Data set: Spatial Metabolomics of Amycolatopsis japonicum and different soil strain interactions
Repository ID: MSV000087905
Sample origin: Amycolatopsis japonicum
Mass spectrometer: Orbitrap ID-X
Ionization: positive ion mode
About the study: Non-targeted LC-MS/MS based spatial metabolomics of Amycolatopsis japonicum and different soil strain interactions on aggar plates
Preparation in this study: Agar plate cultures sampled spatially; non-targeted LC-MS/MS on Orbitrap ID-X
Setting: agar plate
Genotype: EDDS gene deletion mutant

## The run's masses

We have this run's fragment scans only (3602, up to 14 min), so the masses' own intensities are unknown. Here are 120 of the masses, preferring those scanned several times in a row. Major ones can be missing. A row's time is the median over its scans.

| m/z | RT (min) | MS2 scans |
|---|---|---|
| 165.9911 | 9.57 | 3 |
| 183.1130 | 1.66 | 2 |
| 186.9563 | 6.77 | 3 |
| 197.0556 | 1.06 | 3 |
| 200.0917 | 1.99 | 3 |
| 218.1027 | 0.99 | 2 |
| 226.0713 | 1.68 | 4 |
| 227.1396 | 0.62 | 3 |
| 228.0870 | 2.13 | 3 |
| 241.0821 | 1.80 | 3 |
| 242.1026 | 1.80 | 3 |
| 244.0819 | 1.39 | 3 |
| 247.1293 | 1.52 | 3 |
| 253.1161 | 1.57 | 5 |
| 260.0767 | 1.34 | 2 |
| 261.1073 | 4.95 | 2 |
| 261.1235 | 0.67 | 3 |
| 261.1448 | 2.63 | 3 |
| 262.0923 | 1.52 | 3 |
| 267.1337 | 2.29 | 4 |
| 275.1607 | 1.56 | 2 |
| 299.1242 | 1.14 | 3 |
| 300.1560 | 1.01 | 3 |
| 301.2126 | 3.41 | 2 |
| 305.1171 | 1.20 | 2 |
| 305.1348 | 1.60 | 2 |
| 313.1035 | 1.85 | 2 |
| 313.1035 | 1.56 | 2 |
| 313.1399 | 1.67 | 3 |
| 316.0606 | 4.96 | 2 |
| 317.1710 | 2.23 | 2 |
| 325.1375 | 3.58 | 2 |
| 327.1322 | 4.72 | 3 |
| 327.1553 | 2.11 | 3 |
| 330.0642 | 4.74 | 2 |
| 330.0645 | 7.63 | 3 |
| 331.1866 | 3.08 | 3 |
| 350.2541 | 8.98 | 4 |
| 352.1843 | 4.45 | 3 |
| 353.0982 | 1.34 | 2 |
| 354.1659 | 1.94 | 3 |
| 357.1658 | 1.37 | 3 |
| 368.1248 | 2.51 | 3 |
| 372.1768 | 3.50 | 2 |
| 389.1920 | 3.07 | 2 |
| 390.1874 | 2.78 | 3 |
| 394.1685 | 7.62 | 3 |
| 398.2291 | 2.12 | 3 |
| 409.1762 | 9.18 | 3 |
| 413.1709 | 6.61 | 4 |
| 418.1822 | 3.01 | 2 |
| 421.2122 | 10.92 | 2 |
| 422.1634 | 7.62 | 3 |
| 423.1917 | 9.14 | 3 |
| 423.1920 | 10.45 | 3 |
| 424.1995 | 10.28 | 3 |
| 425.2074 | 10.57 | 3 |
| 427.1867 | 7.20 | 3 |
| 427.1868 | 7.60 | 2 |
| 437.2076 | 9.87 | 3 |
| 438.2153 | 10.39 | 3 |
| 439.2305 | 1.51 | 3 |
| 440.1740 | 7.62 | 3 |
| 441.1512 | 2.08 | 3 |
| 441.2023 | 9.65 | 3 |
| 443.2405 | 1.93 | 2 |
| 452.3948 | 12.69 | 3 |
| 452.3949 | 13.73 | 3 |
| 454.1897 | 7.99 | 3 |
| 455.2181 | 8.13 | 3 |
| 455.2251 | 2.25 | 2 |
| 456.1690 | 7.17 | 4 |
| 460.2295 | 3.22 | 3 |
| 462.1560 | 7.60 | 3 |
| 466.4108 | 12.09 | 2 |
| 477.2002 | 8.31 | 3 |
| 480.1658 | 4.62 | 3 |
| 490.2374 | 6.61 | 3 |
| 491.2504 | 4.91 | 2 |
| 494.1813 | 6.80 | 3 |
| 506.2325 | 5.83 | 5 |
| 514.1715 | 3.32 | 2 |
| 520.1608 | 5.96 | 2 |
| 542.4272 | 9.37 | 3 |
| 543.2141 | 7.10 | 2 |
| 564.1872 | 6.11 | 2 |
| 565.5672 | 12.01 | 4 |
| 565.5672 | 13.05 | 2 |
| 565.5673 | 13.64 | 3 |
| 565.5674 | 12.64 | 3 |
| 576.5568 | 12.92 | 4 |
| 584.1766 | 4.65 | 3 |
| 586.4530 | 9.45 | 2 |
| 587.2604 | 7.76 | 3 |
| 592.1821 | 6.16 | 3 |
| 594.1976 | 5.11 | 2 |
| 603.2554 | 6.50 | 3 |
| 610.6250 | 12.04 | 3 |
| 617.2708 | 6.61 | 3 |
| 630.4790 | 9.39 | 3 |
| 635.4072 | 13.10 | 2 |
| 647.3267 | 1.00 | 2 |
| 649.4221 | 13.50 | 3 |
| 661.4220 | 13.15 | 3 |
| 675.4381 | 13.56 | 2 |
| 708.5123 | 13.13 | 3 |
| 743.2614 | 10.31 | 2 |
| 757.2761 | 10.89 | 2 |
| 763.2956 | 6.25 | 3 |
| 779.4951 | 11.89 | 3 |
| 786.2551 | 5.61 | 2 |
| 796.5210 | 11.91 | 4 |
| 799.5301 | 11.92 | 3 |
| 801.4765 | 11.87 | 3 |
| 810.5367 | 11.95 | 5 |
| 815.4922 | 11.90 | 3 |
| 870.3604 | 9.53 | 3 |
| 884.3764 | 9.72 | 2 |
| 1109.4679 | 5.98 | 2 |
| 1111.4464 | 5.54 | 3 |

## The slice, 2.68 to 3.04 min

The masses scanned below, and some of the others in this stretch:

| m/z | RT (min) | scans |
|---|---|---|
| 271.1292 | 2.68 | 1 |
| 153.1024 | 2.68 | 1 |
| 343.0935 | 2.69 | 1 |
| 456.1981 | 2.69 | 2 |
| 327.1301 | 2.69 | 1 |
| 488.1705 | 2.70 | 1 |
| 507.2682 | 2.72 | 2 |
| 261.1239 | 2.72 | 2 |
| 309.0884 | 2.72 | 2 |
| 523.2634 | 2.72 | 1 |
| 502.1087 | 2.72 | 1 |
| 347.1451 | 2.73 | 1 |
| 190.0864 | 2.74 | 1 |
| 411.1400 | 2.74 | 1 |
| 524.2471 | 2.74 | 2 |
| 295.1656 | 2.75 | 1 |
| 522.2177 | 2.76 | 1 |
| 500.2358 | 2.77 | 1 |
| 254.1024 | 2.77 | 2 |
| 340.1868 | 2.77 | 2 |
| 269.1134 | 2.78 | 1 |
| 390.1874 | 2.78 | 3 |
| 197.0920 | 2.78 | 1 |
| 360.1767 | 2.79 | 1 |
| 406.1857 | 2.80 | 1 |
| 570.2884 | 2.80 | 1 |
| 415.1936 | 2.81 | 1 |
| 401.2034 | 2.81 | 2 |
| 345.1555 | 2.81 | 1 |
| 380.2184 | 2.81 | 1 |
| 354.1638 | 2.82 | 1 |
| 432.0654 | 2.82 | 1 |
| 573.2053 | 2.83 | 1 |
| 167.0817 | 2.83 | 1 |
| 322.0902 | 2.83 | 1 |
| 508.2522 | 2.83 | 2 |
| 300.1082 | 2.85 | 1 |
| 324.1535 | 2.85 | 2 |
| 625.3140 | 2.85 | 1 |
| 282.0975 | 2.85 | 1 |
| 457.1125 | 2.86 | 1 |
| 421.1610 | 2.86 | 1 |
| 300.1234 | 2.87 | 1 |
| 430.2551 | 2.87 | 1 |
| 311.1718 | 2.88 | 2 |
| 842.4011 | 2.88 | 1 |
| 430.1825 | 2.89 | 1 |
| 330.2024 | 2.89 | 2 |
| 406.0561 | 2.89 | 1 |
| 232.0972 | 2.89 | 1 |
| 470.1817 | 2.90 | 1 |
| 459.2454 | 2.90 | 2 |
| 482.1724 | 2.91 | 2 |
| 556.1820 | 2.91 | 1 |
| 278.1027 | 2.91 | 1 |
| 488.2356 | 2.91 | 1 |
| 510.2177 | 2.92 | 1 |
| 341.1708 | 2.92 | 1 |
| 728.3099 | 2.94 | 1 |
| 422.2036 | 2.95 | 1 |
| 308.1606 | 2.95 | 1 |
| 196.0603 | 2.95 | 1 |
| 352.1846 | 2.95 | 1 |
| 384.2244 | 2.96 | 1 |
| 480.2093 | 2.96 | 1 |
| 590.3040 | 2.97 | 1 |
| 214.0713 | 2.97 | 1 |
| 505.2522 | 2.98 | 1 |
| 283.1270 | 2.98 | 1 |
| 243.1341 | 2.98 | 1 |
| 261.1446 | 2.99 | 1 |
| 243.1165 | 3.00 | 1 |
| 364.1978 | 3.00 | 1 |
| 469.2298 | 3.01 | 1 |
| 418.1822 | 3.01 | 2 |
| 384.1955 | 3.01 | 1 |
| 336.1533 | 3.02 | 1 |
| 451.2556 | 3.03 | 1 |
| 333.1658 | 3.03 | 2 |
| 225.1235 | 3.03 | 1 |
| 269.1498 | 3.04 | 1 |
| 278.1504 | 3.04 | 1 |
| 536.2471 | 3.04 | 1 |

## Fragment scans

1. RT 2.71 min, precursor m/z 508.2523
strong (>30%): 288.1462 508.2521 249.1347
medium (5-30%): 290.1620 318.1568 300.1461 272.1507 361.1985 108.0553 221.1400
Ion C22H34N7O7+, likely [M+H]+ of C22H33N7O7; structure open. Confidence 0.89. Class: Polypeptides. A better scan would help confirm this.
Peak formulas, by exact mass:
108.0553 C5H6N3+
221.1400 C11H17N4O+
249.1347 C12H17N4O2+
272.1507 C14H18N5O+
288.1462 C14H18N5O2+
290.1620 C14H20N5O2+
300.1461 C15H18N5O2+
318.1568 C15H20N5O3+
361.1985 C17H25N6O3+
508.2521 C22H34N7O7+ precursor
Chance of each structure for C22H33N7O7 [M+H]+:
CCC(C)C(NC(=O)CNC(=O)C1CCC(=O)N1)C(=O)NC(Cc1cnc[nH]1)C(=O)NC(C)C(=O)O (in silico), p=0.17
none of these, p=0.83

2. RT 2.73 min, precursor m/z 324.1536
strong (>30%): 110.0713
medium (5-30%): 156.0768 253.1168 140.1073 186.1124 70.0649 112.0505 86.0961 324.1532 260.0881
By mass alone: 156.0768 C6H10N3O2+, 140.1073 C8H14NO+, 112.0505 C4H6N3O+, 110.0713 C5H8N3+, 86.0961 C5H12N+, 70.0649 C4H8N+. Possible markers: 110.0713 (histidine immonium). No confident formula. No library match.

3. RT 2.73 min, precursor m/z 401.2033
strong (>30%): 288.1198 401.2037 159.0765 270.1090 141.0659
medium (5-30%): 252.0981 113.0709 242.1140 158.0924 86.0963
Ion formula C17H29N4O7+; adduct and structure open. Confidence 0.95.
Peak formulas, by exact mass:
86.0963 C5H12N+
113.0709 C5H9N2O+
141.0659 C6H9N2O2+
158.0924 C6H12N3O2+
159.0765 C6H11N2O3+
242.1140 C10H16N3O4+
252.0981 C11H14N3O4+
270.1090 C11H16N3O5+
288.1198 C11H18N3O6+
401.2037 C17H29N4O7+ precursor

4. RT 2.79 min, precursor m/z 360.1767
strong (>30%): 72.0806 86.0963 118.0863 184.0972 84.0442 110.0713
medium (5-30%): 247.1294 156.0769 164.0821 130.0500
Best ion formula, uncertain: C15H26N3O7+. Confidence 0.51.
Peak formulas, by exact mass:
72.0806 C4H10N+
84.0442 C4H6NO+
86.0963 C5H12N+
110.0713 C5H8N3+
118.0863 C5H12NO2+
130.0500 C5H8NO3+
156.0769 C6H10N3O2+
164.0821 C8H10N3O+
184.0972 C9H14NO3+
247.1294 C10H19N2O5+

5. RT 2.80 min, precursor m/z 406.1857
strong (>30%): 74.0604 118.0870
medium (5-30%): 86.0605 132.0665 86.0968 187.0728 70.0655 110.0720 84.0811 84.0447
By mass alone: 86.0968 C5H12N+, 86.0605 C4H8NO+, 84.0811 C5H10N+, 84.0447 C4H6NO+, 74.0604 C3H8NO+, 70.0655 C4H8N+. Possible markers: 86.0968 (leucine or isoleucine immonium). No confident formula. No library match.

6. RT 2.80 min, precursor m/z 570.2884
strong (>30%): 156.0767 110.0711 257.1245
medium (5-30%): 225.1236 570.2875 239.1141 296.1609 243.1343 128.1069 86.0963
Ion C24H40N7O9+, likely [M+H]+ of C24H39N7O9; structure open. Confidence 0.99.
Peak formulas, by exact mass:
86.0963 C5H12N+
110.0711 C5H8N3+
128.1069 C7H14NO+
156.0767 C6H10N3O2+
225.1236 C11H17N2O3+
239.1141 C10H15N4O3+
257.1245 C10H17N4O4+
570.2875 C24H40N7O9+ precursor

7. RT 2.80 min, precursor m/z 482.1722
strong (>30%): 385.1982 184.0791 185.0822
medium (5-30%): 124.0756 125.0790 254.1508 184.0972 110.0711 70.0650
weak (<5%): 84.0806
By mass alone: 124.0756 C7H10NO+, 110.0711 C5H8N3+, 70.0650 C4H8N+. No confident formula. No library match.

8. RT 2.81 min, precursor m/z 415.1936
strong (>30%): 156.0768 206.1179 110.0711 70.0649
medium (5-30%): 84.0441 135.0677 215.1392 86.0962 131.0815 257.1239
By mass alone: 156.0768 C6H10N3O2+, 131.0815 C5H11N2O2+, 110.0711 C5H8N3+, 86.0962 C5H12N+, 84.0441 C4H6NO+, 70.0649 C4H8N+. Possible markers: 110.0711 (histidine immonium), 86.0962 (leucine or isoleucine immonium), 84.0441 (glutamate or glutamine fragment). Tentative formulas, best first: C16H27N6O7+, score 0.20. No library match.

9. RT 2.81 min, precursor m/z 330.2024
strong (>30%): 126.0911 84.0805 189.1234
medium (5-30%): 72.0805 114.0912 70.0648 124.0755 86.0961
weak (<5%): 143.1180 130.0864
Ion C15H28N3O5+, likely [M+H]+ of C15H27N3O5; structure open. Confidence 0.99. Class: Carboxylic acids and derivatives.
Peak formulas, by exact mass:
70.0648 C4H8N+
72.0805 C4H10N+
84.0805 C5H10N+
86.0961 C5H12N+
114.0912 C6H12NO+
124.0755 C7H10NO+
126.0911 C7H12NO+
143.1180 C7H15N2O+
189.1234 C8H17N2O3+
Chance of each structure for C15H27N3O5 [M+H]+:
CC(=O)NCCCCC(NC(=O)C(NC(C)=O)C(C)C)C(=O)O (in silico), p=0.10
none of these, p=0.90

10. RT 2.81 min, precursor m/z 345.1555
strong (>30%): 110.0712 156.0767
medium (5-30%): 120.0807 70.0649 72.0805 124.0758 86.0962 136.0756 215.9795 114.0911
Ion C17H21N4O4+, likely [M+H]+ of C17H20N4O4; structure open. Confidence 0.83. Class: Carboxylic acids and derivatives.
Peak formulas, by exact mass:
70.0649 C4H8N+
72.0805 C4H10N+
86.0962 C5H12N+
110.0712 C5H8N3+
114.0911 C6H12NO+
120.0807 C8H10N+
124.0758 C7H10NO+
136.0756 C8H10NO+
156.0767 C6H10N3O2+
Chance of each structure for C17H20N4O4 [M+H]+:
CC(=O)NC(Cc1ccccc1)C(=O)NC(Cc1cnc[nH]1)C(=O)O (in silico), p=0.08
CC(=O)NC(Cc1cnc[nH]1)C(=O)NC(Cc1ccccc1)C(=O)O, p=0.07
none of these, p=0.85

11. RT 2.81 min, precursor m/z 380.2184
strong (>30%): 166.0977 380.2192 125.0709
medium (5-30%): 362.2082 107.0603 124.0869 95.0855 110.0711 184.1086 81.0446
Ion C19H30N3O5+, likely [M+H]+ of C19H29N3O5; structure open. Confidence 0.86.
Peak formulas, by exact mass:
81.0446 C4H5N2+
95.0855 C7H11+
107.0603 C6H7N2+
110.0711 C5H8N3+
124.0869 C6H10N3+
125.0709 C6H9N2O+
166.0977 C8H12N3O+
184.1086 C8H14N3O2+
362.2082 C19H28N3O4+ loss of H2O
380.2192 C19H30N3O5+ precursor

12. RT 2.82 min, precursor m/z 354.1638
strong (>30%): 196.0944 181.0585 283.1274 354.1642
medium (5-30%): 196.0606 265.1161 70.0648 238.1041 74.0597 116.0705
Best ion formula, uncertain: C14H25N3NaO6+. Another ion of the same compound would help confirm this. Confidence 0.70.
Peak formulas, by exact mass:
70.0648 C4H8N+
74.0597 C3H8NO+
116.0705 C5H10NO2+
181.0585 C6H10N2NaO3+
196.0606 C9H10NO4+
196.0944 C8H15NNaO3+
265.1161 C11H18N2NaO4+ loss of C3H7NO2
354.1642 C14H25N3NaO6+ precursor

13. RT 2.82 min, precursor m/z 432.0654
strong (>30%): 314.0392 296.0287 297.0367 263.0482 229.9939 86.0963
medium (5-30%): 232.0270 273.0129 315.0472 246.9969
By mass alone: 86.0963 C5H12N+. Possible markers: 86.0963 (leucine or isoleucine immonium). No confident formula. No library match.

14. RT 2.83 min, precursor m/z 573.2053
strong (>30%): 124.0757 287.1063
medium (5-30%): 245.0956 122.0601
The ion at 287.1063 would be the monomer if this is a proton-bound dimer. By mass alone: 124.0757 C7H10NO+, 122.0601 C7H8NO+. Tentative formulas, best first: C32H33N2O6S+, score 0.17. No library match.

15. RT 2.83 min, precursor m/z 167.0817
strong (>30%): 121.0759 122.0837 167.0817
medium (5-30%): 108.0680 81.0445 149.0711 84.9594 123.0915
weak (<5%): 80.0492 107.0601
Ion C8H11N2O2+, likely [M+H]+ of C8H10N2O2; structure open. Confidence 0.98.
Peak formulas, by exact mass:
81.0445 C4H5N2+ loss of C4H6O2
108.0680 C6H8N2+•
121.0759 C7H9N2+ loss of CH2O2
122.0837 C7H10N2+•
123.0915 C7H11N2+ loss of CO2
149.0711 C8H9N2O+ loss of H2O
167.0817 C8H11N2O2+ precursor

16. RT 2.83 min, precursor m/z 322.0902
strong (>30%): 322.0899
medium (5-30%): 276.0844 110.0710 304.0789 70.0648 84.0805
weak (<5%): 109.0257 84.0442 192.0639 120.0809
Best ion formula, uncertain: C13H17NNaO7+. Confidence 0.63.
Peak formulas, by exact mass:
70.0648 C4H8N+
84.0442 C4H6NO+
84.0805 C5H10N+
109.0257 C4H6NaO2+
120.0809 C8H10N+
192.0639 C8H11NNaO3+
276.0844 C12H15NNaO5+ loss of CH2O2
304.0789 C13H15NNaO6+ loss of H2O
322.0899 C13H17NNaO7+ precursor

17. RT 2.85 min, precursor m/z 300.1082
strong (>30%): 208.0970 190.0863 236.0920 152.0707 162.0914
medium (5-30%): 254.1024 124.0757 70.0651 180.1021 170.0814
Ion C13H18NO7+, likely [M+H]+ of C13H17NO7; structure open. Confidence 0.93. Class: Carboxylic acids and derivatives.
Peak formulas, by exact mass:
70.0651 C4H8N+
124.0757 C7H10NO+
152.0707 C8H10NO2+
162.0914 C10H12NO+
170.0814 C8H12NO3+
180.1021 C10H14NO2+
190.0863 C11H12NO2+
208.0970 C11H14NO3+ loss of C2H4O4
236.0920 C12H14NO4+ loss of CH2O2 + H2O
254.1024 C12H16NO5+ loss of CH2O2

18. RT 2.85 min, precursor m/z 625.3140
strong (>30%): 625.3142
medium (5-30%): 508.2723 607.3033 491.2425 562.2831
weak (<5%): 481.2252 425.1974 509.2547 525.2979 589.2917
Precursor loses H2O to 607.3033, 2 H2O to 589.2917. No confident formula. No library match.

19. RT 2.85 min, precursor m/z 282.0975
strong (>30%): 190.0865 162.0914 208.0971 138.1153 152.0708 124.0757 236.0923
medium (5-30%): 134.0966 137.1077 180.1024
Elutes with scan 17, and the two masses fit one molecule, C13H17NO7, as [M+H]+ there and [M+H-H2O]+ here. The ion is then C13H16NO6+.
Peak formulas, by exact mass:
124.0757 C7H10NO+
134.0966 C9H12N+
152.0708 C8H10NO2+
162.0914 C10H12NO+
180.1024 C10H14NO2+
190.0865 C11H12NO2+ loss of C2H4O4
208.0971 C11H14NO3+ loss of C2H2O3
236.0923 C12H14NO4+ loss of CH2O2

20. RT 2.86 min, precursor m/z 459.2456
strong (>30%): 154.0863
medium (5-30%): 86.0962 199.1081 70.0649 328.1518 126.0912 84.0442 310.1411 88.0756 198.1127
Ion C20H35N4O8+, likely [M+H]+ of C20H34N4O8; structure open. A better scan would help confirm this. Confidence 0.80.
Peak formulas, by exact mass:
70.0649 C4H8N+
84.0442 C4H6NO+
86.0962 C5H12N+
88.0756 C4H10NO+
126.0912 C7H12NO+
154.0863 C8H12NO2+
198.1127 C10H16NO3+
199.1081 C9H15N2O3+

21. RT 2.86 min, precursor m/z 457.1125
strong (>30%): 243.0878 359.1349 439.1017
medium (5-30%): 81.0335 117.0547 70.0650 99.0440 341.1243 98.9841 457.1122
Tentative: flavin mononucleotide (C17H21N4O9P, [M+H]+), Cc1cc2nc3c(=O)[nH]c(=O)nc-3n(CC(O)C(O)C(O)COP(=O)(O)O)c2cc1C, or a close isomer.
Peak formulas, by exact mass:
81.0335 C5H5O+
98.9841 H4O4P+
99.0440 C5H7O2+
117.0547 C5H9O3+
243.0878 C12H11N4O2+
359.1349 C17H19N4O5+ loss of H3PO4
439.1017 C17H20N4O8P+ loss of H2O
457.1122 C17H22N4O9P+ precursor

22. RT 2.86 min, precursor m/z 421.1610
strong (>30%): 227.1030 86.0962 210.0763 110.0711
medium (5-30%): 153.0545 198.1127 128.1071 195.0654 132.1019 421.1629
By mass alone: 153.0545 C8H9O3+, 132.1019 C6H14NO2+, 128.1071 C7H14NO+, 110.0711 C5H8N3+, 86.0962 C5H12N+. Possible markers: 110.0711 (histidine immonium), 86.0962 (leucine or isoleucine immonium). No confident formula. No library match.

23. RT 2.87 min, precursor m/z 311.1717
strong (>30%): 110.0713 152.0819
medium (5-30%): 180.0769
Ion C14H23N4O4+, likely [M+H]+ of C14H22N4O4; structure open. Confidence 0.99. Class: Carboxylic acids and derivatives.
Peak formulas, by exact mass:
110.0713 C5H8N3+
152.0819 C7H10N3O+
180.0769 C8H10N3O2+

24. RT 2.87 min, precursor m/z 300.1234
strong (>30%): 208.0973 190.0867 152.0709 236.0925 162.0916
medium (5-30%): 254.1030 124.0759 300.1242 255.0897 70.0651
Best ion formula, uncertain: C17H18NO4+. Confidence 0.51.
Peak formulas, by exact mass:
70.0651 C4H8N+
124.0759 C7H10NO+
152.0709 C8H10NO2+
162.0916 C10H12NO+
190.0867 C11H12NO2+
208.0973 C11H14NO3+ loss of C6H4O
236.0925 C12H14NO4+ loss of C5H4
255.0897 C15H13NO3+•
300.1242 C17H18NO4+ precursor

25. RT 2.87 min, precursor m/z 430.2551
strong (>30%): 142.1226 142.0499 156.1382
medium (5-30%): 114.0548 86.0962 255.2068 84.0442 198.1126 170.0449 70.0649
Best ion formula, uncertain: C20H36N3O7+. Confidence 0.60.
Peak formulas, by exact mass:
70.0649 C4H8N+
84.0442 C4H6NO+
86.0962 C5H12N+
114.0548 C5H8NO2+
142.0499 C6H8NO3+
142.1226 C8H16NO+
156.1382 C9H18NO+
170.0449 C7H8NO4+
198.1126 C10H16NO3+
255.2068 C14H27N2O2+

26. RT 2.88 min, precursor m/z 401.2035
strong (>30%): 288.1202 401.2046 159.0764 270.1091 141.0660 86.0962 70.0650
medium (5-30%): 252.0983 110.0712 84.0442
Ion formula C17H29N4O7+; adduct and structure open. Confidence 0.95.
Peak formulas, by exact mass:
70.0650 C4H8N+
84.0442 C4H6NO+
86.0962 C5H12N+
110.0712 C5H8N3+
141.0660 C6H9N2O2+
159.0764 C6H11N2O3+
252.0983 C11H14N3O4+
270.1091 C11H16N3O5+
288.1202 C13H20O7+•
401.2046 C17H29N4O7+ precursor

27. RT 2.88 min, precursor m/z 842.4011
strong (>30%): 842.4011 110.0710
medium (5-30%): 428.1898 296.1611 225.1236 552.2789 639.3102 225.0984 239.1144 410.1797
By mass alone: 110.0710 C5H8N3+. Possible markers: 110.0710 (histidine immonium). No confident formula. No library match.

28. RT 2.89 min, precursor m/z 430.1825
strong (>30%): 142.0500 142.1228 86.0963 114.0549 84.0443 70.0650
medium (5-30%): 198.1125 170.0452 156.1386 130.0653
Tentative formulas, best first: C18H28N3O9+, score 0.54. The first would be C18H27N3O9 as [M+H]+. Assuming C18H28N3O9+: peaks explained: 198.1125 C10H16NO3+, 170.0452 C7H8NO4+, 156.1386 C9H18NO+, 142.1228 C8H16NO+, 142.0500 C6H8NO3+, 130.0653 C9H8N+, 114.0549 C5H8NO2+, 86.0963 C5H12N+, 84.0443 C4H6NO+, 70.0650 C4H8N+. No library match.

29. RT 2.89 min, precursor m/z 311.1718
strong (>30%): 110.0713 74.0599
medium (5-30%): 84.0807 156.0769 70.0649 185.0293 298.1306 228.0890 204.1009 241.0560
Ion C14H23N4O4+, likely [M+H]+ of C14H22N4O4; structure open. Confidence 0.79. Class: Carboxylic acids and derivatives. A better scan would help confirm this.
Peak formulas, by exact mass:
70.0649 C4H8N+
74.0599 C3H8NO+
84.0807 C5H10N+
110.0713 C5H8N3+
156.0769 C6H10N3O2+
204.1009 C12H14NO2+
228.0890 C13H12N2O2+•

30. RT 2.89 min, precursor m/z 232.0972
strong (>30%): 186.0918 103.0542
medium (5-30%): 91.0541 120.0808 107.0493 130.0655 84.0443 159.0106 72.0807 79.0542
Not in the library, but it fragments like 3-phenyl-2-pyrrolylpropanoic acid (O=C(O)C(Cc1ccccc1)n1cccc1) offset by +15.9949 = +O. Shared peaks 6, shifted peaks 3. Formula C13H13NO3, [M+H]+. The link is tentative.
Peak formulas, by exact mass:
79.0542 C6H7+
84.0443 C4H6NO+
91.0541 C7H7+
103.0542 C8H7+
107.0493 C7H7O+
186.0918 C12H12NO+ loss of CH2O2

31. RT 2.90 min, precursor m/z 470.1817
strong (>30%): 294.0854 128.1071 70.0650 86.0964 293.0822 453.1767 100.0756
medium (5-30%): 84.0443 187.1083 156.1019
By mass alone: 156.1019 C8H14NO2+, 128.1071 C7H14NO+, 100.0756 C5H10NO+, 86.0964 C5H12N+, 84.0443 C4H6NO+, 70.0650 C4H8N+. Possible markers: 86.0964 (leucine or isoleucine immonium), 84.0443 (glutamate or glutamine fragment), 70.0650 (proline immonium). No confident formula. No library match.

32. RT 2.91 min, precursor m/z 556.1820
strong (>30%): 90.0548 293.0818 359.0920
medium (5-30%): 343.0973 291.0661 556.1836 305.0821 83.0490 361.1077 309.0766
By mass alone: 90.0548 C3H8NO2+, 83.0490 C5H7O+. No confident formula. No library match.

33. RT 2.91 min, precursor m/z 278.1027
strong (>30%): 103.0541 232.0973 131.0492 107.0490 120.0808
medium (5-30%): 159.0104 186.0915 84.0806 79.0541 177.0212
Ion C14H16NO5+, likely [M+H]+ of C14H15NO5; structure open. Confidence 0.82. Class: Carboxylic acids and derivatives.
Peak formulas, by exact mass:
79.0541 C6H7+
84.0806 C5H10N+
103.0541 C8H7+
107.0490 C7H7O+
120.0808 C8H10N+
131.0492 C9H7O+
186.0915 C12H12NO+ loss of C2H4O4
232.0973 C13H14NO3+ loss of CH2O2
Chance of each structure:
O=C(O)C1CCC(=O)N1C(Cc1ccccc1)C(=O)O as [M+H]+ (in silico), p=0.17
2-[[(1R)-1-carboxy-2-phenylethyl]amino]pentanedioic acid, O=C(O)CCC(NC(Cc1ccccc1)C(=O)O)C(=O)O as [M+H-H2O]+, p=0.07
O=C(O)C1CC(=O)N(C(Cc2ccccc2)C(=O)O)C1 as [M+H]+, p=0.05
CC(=CC(=O)O)C(=O)NC(Cc1ccccc1)C(=O)O as [M+H]+, p=0.04
none of these, p=0.67

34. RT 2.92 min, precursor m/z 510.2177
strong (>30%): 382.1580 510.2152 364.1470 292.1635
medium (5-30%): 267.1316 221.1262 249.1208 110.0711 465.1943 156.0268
Best ion formula, uncertain: C20H33N5NaO9+. Confidence 0.51.
Peak formulas, by exact mass:
110.0711 C5H8N3+
156.0268 C4H7NNaO4+
221.1262 C10H18N2NaO2+
249.1208 C11H18N2NaO3+
267.1316 C11H20N2NaO4+
292.1635 C13H23N3NaO3+
465.1943 C19H30N4NaO8+ loss of CH3NO
510.2152 C20H33N5NaO9+ precursor

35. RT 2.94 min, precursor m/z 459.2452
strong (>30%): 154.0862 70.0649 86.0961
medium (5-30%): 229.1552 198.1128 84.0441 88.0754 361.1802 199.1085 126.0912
Ion C20H35N4O8+, likely [M+H]+ of C20H34N4O8; structure open. A better scan would help confirm this. Confidence 0.90.
Peak formulas, by exact mass:
70.0649 C4H8N+
84.0441 C4H6NO+
86.0961 C5H12N+
88.0754 C4H10NO+
126.0912 C7H12NO+
154.0862 C8H12NO2+
198.1128 C10H16NO3+
199.1085 C9H15N2O3+
229.1552 C11H21N2O3+

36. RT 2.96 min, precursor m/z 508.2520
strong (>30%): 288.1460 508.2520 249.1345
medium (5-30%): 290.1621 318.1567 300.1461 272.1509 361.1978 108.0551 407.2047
By mass alone: 108.0551 C5H6N3+. No confident formula. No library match.

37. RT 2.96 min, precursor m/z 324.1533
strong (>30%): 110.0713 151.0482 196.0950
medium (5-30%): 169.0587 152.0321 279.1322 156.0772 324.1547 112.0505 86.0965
Best ion formula, uncertain: C13H23N3NaO5+. Confidence 0.61.
Peak formulas, by exact mass:
86.0965 C5H12N+
110.0713 C5H8N3+
112.0505 C4H6N3O+
151.0482 C5H8N2NaO2+
152.0321 C5H7NNaO3+
156.0772 C6H10N3O2+
169.0587 C5H10N2NaO3+
196.0950 C8H15NNaO3+
279.1322 C12H20N2NaO4+ loss of CH3NO
324.1547 C13H23N3NaO5+ precursor

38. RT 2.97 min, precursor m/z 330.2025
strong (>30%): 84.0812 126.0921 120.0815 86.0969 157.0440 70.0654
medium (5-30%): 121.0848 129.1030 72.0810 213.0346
Ion C15H28N3O5+, likely [M+H]+ of C15H27N3O5; structure open. Confidence 0.98. Class: Carboxylic acids and derivatives.
Peak formulas, by exact mass:
70.0654 C4H8N+
72.0810 C4H10N+
84.0812 C5H10N+
86.0969 C5H12N+
120.0815 C8H10N+
126.0921 C7H12NO+
129.1030 C6H13N2O+

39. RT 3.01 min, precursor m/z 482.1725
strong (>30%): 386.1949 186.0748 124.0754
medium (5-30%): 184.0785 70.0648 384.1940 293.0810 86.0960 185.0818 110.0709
Precursor loses H3PO4 to 384.1940. By mass alone: 124.0754 C7H10NO+, 110.0709 C5H8N3+, 86.0960 C5H12N+, 70.0648 C4H8N+. Possible markers: 70.0648 (proline immonium). No confident formula. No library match.

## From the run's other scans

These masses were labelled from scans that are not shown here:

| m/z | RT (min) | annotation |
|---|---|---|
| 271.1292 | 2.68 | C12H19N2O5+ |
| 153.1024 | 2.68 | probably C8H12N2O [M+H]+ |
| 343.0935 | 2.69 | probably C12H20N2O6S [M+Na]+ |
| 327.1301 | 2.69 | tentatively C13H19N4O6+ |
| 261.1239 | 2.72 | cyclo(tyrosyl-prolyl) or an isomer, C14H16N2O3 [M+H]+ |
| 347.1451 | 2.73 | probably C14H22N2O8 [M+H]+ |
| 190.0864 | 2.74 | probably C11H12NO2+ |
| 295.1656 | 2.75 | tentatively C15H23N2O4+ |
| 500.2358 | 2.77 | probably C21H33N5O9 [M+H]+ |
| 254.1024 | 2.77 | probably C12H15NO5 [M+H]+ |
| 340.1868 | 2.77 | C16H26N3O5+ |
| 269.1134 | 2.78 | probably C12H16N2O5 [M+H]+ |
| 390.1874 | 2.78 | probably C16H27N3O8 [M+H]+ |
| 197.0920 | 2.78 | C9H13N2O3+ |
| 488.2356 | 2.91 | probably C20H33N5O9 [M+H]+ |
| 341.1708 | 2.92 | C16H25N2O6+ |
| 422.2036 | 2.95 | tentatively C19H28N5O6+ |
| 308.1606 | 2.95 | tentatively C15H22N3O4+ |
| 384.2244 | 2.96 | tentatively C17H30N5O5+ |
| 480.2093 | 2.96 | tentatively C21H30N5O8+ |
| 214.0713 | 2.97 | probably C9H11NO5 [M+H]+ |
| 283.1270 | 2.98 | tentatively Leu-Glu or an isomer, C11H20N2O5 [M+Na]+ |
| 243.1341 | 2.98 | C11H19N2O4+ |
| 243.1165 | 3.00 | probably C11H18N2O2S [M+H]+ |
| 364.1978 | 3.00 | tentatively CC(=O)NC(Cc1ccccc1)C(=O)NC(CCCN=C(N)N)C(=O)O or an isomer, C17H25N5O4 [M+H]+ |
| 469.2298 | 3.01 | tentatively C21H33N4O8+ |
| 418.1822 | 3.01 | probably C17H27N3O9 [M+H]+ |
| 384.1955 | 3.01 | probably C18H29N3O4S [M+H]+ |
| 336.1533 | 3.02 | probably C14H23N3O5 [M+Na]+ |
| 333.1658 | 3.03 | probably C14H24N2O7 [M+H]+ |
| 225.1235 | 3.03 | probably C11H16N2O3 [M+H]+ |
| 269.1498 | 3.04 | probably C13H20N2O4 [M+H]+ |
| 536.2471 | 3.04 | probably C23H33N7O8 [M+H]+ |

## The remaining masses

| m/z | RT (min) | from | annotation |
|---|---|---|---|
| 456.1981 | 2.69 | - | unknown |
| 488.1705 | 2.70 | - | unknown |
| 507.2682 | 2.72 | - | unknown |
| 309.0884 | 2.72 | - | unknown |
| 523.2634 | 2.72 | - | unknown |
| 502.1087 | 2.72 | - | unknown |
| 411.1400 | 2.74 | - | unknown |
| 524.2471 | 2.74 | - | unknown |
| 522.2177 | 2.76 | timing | probably [M+Na]+ of the molecule that gives 500.2358 (C21H33N5O9) |
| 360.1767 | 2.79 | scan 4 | tentatively C15H26N3O7+ |
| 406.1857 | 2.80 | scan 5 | unknown |
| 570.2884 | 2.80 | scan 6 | probably C24H39N7O9 [M+H]+ |
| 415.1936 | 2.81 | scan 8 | unknown |
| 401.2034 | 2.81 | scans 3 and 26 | C17H29N4O7+ |
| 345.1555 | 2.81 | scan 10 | probably C17H20N4O4 [M+H]+ |
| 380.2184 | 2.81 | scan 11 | probably C19H29N3O5 [M+H]+ |
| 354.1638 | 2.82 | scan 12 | tentatively C14H25N3NaO6+ |
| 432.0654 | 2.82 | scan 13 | unknown |
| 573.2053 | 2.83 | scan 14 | unknown |
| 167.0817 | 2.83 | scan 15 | probably C8H10N2O2 [M+H]+ |
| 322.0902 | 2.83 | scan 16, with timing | probably [M+Na]+ of the molecule that gives 300.1082 (C13H17NO7) |
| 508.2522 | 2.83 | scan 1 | probably C22H33N7O7 [M+H]+ |
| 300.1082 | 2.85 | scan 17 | probably C13H17NO7 [M+H]+ |
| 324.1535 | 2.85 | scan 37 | tentatively C13H23N3NaO5+ |
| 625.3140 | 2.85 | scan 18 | unknown |
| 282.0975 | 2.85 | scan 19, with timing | probably [M+H-H2O]+ of the molecule that gives 300.1082 (C13H17NO7) |
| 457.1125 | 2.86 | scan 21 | tentatively flavin mononucleotide or an isomer, C17H21N4O9P [M+H]+ |
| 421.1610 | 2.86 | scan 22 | unknown |
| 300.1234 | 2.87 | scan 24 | tentatively C17H18NO4+ |
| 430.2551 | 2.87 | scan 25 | tentatively C20H36N3O7+ |
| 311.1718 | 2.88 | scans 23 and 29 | probably C14H22N4O4 [M+H]+ |
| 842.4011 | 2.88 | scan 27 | unknown |
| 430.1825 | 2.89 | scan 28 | unknown |
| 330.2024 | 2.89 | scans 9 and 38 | probably C15H27N3O5 [M+H]+ |
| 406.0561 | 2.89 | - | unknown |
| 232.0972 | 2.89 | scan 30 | probably C13H13NO3 [M+H]+ |
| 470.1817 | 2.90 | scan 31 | unknown |
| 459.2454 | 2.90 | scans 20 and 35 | probably C20H34N4O8 [M+H]+ |
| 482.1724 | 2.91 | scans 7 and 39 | unknown |
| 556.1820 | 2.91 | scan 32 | unknown |
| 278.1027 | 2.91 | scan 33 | probably C14H15NO5 [M+H]+ |
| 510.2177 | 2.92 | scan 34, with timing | probably [M+Na]+ of the molecule that gives 488.2356 (C20H33N5O9) |
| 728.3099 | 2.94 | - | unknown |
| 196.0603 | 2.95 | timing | probably [M+H-H2O]+ of the molecule that gives 214.0713 (C9H11NO5) |
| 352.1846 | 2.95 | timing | probably [M+Na]+ of the molecule that gives 330.2024 (C15H27N3O5) |
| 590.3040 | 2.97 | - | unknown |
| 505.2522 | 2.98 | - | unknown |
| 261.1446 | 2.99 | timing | probably [M+H]+ of the molecule that gives 283.1270 (tentatively Leu-Glu or an isomer) |
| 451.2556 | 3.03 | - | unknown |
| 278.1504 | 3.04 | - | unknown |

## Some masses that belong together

- At 2.77 min, 2 masses probably come from one molecule, C21H33N5O9: 500.2358 [M+H]+ and 522.2177 [M+Na]+.
- At 2.85 min, 3 masses probably come from one molecule, C13H17NO7: 300.1082 [M+H]+, 322.0902 [M+Na]+ and 282.0975 [M+H-H2O]+.
- At 2.89 min, 2 masses probably come from one molecule, C15H27N3O5: 330.2024 [M+H]+ and 352.1846 [M+Na]+.
- At 2.91 min, 2 masses probably come from one molecule, C20H33N5O9: 488.2356 [M+H]+ and 510.2177 [M+Na]+.
- At 2.97 min, 2 masses probably come from one molecule, C9H11NO5: 214.0713 [M+H]+ and 196.0603 [M+H-H2O]+.
- At 2.98 min, 2 masses probably come from one molecule, tentatively Leu-Glu or an isomer (C11H20N2O5): 283.1270 [M+Na]+ and 261.1446 [M+H]+.